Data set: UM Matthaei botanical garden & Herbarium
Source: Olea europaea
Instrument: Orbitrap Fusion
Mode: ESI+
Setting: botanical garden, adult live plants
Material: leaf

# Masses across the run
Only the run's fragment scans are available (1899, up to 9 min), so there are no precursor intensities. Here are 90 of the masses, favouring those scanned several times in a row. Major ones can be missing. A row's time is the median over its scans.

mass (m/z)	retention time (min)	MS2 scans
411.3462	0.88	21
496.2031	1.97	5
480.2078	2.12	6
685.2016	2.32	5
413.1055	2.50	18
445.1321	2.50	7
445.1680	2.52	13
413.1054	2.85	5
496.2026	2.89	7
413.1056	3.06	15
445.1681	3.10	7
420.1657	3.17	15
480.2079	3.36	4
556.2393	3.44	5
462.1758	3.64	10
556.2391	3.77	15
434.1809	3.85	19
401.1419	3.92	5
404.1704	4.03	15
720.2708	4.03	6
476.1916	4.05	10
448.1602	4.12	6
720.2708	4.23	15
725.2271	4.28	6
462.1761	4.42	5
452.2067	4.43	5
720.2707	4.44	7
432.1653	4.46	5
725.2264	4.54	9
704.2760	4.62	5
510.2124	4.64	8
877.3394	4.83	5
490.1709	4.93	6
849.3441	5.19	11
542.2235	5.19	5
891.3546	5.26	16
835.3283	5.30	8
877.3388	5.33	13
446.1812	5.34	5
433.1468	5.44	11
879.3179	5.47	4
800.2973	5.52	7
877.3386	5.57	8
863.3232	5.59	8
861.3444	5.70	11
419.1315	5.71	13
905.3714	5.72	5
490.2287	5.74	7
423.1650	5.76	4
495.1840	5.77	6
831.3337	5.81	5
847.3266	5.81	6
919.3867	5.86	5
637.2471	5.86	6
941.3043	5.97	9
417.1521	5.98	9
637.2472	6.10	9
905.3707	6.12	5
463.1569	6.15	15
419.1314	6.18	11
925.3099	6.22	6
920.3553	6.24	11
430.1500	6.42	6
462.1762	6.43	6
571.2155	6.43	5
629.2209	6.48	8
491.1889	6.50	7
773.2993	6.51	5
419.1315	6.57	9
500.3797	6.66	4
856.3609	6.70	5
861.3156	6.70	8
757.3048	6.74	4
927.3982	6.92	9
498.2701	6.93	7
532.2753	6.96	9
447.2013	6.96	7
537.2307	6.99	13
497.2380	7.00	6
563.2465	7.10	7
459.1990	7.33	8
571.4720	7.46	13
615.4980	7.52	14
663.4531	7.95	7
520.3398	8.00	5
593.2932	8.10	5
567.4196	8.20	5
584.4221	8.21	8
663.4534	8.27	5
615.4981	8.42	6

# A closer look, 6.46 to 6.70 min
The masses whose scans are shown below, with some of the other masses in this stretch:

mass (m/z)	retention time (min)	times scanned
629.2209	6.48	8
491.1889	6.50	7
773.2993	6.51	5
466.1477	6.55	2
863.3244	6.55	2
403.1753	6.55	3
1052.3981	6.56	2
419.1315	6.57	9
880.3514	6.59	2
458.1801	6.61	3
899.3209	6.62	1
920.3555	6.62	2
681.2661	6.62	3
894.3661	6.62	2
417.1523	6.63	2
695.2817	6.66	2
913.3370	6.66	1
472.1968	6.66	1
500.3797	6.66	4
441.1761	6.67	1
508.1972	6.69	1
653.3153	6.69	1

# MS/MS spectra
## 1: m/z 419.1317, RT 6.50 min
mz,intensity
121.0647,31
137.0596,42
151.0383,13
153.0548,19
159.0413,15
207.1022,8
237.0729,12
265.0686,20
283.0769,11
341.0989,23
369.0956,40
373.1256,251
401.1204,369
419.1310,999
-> Ion C19H24NaO9+, likely [M+Na]+ of C19H24O9; structure open.
Peak assignments: 121.0647 = C8H9O+ | 153.0548 = C8H9O3+ | 159.0413 = C8H8NaO2+ | 265.0686 = C11H14NaO6+ | 341.0989 = C17H18NaO6+ (C2H6O3 lost) | 373.1256 = C18H22NaO7+ (CH2O2 lost) | 401.1204 = C19H22NaO8+ (H2O lost) | 419.1310 = precursor
Ranked candidates for C19H24O9 [M+Na]+: CC=C(C=O)C(CC(=O)OCCc1ccc(O)c(O)c1)C(C(=O)OC)C(O)O 0.45 | not listed 0.55

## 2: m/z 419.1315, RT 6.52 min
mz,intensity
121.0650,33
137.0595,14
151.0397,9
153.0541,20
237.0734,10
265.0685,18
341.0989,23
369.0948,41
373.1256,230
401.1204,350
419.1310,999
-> Ion C19H24NaO9+, likely [M+Na]+ of C19H24O9; structure open.
Peak assignments: 121.0650 = C8H9O+ | 153.0541 = C8H9O3+ | 265.0685 = C11H14NaO6+ | 341.0989 = C17H18NaO6+ (C2H6O3 lost) | 373.1256 = C18H22NaO7+ (CH2O2 lost) | 401.1204 = C19H22NaO8+ (H2O lost) | 419.1310 = precursor
Ranked candidates for C19H24O9 [M+Na]+: CC=C(C=O)C(CC(=O)OCCc1ccc(O)c(O)c1)C(C(=O)OC)C(O)O 0.45 | not listed 0.55

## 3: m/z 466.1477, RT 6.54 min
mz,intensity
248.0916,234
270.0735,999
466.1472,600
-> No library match. Candidate ion formulas, none certain: C23H25NNaO8+ 0.25.

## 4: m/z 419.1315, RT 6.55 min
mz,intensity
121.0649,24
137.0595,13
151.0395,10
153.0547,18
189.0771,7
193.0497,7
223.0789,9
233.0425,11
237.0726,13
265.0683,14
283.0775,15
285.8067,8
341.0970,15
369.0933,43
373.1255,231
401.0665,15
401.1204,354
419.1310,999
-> Ion C19H24NaO9+, likely [M+Na]+ of C19H24O9; structure open.
Peak assignments: 121.0649 = C8H9O+ | 153.0547 = C8H9O3+ | 373.1255 = C18H22NaO7+ (CH2O2 lost) | 401.1204 = C19H22NaO8+ (H2O lost) | 419.1310 = precursor
Ranked candidates for C19H24O9 [M+Na]+: CC=C(C=O)C(CC(=O)OCCc1ccc(O)c(O)c1)C(C(=O)OC)C(O)O 0.45 | not listed 0.55

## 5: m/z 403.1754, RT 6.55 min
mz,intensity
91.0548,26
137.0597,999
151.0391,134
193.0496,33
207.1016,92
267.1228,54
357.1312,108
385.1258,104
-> Ion formula C22H27O7+; adduct and structure open.
Peak assignments: 151.0391 = C8H7O3+ | 207.1016 = C12H15O3+ | 267.1228 = C14H19O5+

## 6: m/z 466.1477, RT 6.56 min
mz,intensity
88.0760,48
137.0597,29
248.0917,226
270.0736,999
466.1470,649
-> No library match. Candidate ion formulas, none certain: C18H29NO11P+ 0.40; C23H25NNaO8+ 0.24.

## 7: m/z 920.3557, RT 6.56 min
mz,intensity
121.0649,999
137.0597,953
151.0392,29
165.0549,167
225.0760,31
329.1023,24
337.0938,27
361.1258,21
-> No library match. No confident formula. Low-mass fragments fit 121.0649 C8H9O+.

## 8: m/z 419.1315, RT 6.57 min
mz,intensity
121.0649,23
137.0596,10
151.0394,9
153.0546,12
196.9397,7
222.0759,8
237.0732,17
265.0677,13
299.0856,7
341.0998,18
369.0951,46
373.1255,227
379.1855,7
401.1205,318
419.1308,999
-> Ion C19H24NaO9+, likely [M+Na]+ of C19H24O9; structure open.
Peak assignments: 121.0649 = C8H9O+ | 237.0732 = C10H14NaO5+ | 341.0998 = C17H18NaO6+ (C2H6O3 lost) | 373.1255 = C18H22NaO7+ (CH2O2 lost) | 401.1205 = C19H22NaO8+ (H2O lost) | 419.1308 = precursor
Ranked candidates for C19H24O9 [M+Na]+: CC=C(C=O)C(CC(=O)OCCc1ccc(O)c(O)c1)C(C(=O)OC)C(O)O 0.45 | not listed 0.55

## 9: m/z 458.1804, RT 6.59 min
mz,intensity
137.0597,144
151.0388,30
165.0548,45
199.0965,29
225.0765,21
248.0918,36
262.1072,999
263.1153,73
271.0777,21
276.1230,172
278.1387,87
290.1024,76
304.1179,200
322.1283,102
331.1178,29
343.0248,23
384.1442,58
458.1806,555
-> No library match. Candidate ion formulas, none certain: C24H28NO8+ 0.69. Under C24H28NO8+: fragment formulas: 384.1442 C21H22NO6+, 322.1283 C16H20NO6+, 304.1179 C16H18NO5+, 290.1024 C15H16NO5+, 278.1387 C15H20NO4+, 276.1230 C15H18NO4+, 262.1072 C14H16NO4+, 165.0548 C9H9O3+.

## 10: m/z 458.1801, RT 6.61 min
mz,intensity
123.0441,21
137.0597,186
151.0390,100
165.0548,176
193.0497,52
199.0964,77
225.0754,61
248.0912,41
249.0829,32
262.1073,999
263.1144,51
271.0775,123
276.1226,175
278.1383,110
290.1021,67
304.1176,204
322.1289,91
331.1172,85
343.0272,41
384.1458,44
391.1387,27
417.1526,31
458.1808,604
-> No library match. Candidate ion formulas, none certain: C24H28NO8+ 0.26.

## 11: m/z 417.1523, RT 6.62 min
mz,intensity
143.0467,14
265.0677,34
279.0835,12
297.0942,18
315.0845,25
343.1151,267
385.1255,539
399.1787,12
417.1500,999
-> Tentative composition C20H26NaO8+.
Peak assignments: 265.0677 = C11H14NaO6+ | 315.0845 = C15H16NaO6+ | 343.1151 = C17H20NaO6+ (C3H6O2 lost) | 385.1255 = C19H22NaO7+ (CH4O lost) | 417.1500 = precursor

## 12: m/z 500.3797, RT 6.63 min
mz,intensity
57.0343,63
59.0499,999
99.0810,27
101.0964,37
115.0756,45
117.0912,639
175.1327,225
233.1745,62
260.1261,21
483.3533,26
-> [M+NH4]+ of C24H50O9, probably PPG (8), CC(O)COC(C)COC(C)COC(C)COC(C)COC(C)COC(C)COC(C)CO. Class: Organooxygen compounds.
Peak assignments: 57.0343 = C3H5O+ | 59.0499 = C3H7O+ | 115.0756 = C6H11O2+ | 117.0912 = C6H13O2+ | 175.1327 = C9H19O3+ | 233.1745 = C12H25O4+
Ranked candidates for C24H50O9 [M+NH4]+: PPG (8), CC(O)COC(C)COC(C)COC(C)COC(C)COC(C)COC(C)COC(C)CO 0.72 | CC(O)COC(C)COC(C)COC(C)COCC(C)OCC(C)OCC(C)OCC(C)O 0.06 | not listed 0.22

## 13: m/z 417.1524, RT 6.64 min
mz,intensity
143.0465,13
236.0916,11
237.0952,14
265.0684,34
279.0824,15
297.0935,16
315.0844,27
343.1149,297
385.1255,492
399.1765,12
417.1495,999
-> Tentative composition C20H26NaO8+.
Peak assignments: 265.0684 = C11H14NaO6+ | 315.0844 = C15H16NaO6+ | 343.1149 = C17H20NaO6+ (C3H6O2 lost) | 385.1255 = C19H22NaO7+ (CH4O lost) | 417.1495 = precursor

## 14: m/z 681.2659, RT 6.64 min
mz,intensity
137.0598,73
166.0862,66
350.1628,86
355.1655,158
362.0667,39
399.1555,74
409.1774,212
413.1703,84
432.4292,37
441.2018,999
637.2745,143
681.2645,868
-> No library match. Candidate ion formulas, none certain: C36H45N2O7S2+ 0.15. Mass differences fit CO2 to 637.2745. Low-mass fragments fit 166.0862 C9H12NO2+.

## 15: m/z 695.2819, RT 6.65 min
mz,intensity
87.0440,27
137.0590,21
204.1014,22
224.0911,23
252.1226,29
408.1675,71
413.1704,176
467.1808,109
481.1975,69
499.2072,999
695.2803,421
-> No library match. Candidate ion formulas, none certain: C36H43N2O12+ 0.09.

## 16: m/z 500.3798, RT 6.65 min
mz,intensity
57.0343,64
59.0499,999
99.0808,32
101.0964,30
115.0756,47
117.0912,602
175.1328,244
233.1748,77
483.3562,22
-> [M+NH4]+ of C24H50O9, probably PPG (8), CC(O)COC(C)COC(C)COC(C)COC(C)COC(C)COC(C)COC(C)CO.
Peak assignments: 57.0343 = C3H5O+ | 59.0499 = C3H7O+ | 115.0756 = C6H11O2+ | 117.0912 = C6H13O2+ | 175.1328 = C9H19O3+ | 233.1748 = C12H25O4+
Ranked candidates for C24H50O9 [M+NH4]+: PPG (8), CC(O)COC(C)COC(C)COC(C)COC(C)COC(C)COC(C)COC(C)CO 0.72 | CC(O)COC(C)COC(C)COC(C)COCC(C)OCC(C)OCC(C)OCC(C)O 0.06 | not listed 0.22

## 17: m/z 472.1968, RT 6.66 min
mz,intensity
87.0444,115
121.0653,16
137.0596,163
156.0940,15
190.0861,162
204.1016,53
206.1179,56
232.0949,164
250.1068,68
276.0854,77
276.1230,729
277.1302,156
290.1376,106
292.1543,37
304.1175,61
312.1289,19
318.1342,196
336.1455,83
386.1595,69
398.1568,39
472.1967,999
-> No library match. No confident formula. Low-mass fragments fit 87.0444 C4H7O2+.

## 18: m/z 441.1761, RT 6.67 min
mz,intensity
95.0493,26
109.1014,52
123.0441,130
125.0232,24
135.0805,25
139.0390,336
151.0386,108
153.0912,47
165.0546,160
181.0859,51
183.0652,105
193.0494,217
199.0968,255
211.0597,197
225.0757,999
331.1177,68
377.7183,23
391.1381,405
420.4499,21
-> Ion C21H29O10+, likely [M+H]+ of C21H28O10; structure open.
Peak assignments: 109.1014 = C8H13+ | 123.0441 = C7H7O2+ | 139.0390 = C7H7O3+ | 151.0386 = C8H7O3+ | 153.0912 = C9H13O2+ | 165.0546 = C9H9O3+ | 181.0859 = C10H13O3+ | 183.0652 = C9H11O4+ | 193.0494 = C10H9O4+ | 199.0968 = C10H15O4+ | 211.0597 = C10H11O5+ | 225.0757 = C11H13O5+ | 331.1177 = C18H19O6+ | 391.1381 = C20H23O8+

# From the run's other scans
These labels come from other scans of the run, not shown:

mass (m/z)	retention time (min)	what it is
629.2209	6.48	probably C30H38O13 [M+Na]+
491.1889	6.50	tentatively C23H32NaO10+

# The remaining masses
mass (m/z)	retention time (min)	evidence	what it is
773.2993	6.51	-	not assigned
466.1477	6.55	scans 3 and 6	not assigned
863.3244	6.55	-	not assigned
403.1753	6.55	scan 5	C22H27O7+
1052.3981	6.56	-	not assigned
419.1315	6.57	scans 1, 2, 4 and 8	probably C19H24O9 [M+Na]+
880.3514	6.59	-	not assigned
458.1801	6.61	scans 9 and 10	not assigned
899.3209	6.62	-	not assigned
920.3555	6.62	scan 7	not assigned
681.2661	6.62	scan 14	not assigned
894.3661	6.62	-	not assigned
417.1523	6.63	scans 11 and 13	tentatively C20H26NaO8+
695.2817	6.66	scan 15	not assigned
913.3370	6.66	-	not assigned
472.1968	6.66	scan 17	not assigned
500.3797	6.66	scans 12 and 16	likely PPG (8), C24H50O9 [M+NH4]+, usually a lab contaminant
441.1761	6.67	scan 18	probably C21H28O10 [M+H]+
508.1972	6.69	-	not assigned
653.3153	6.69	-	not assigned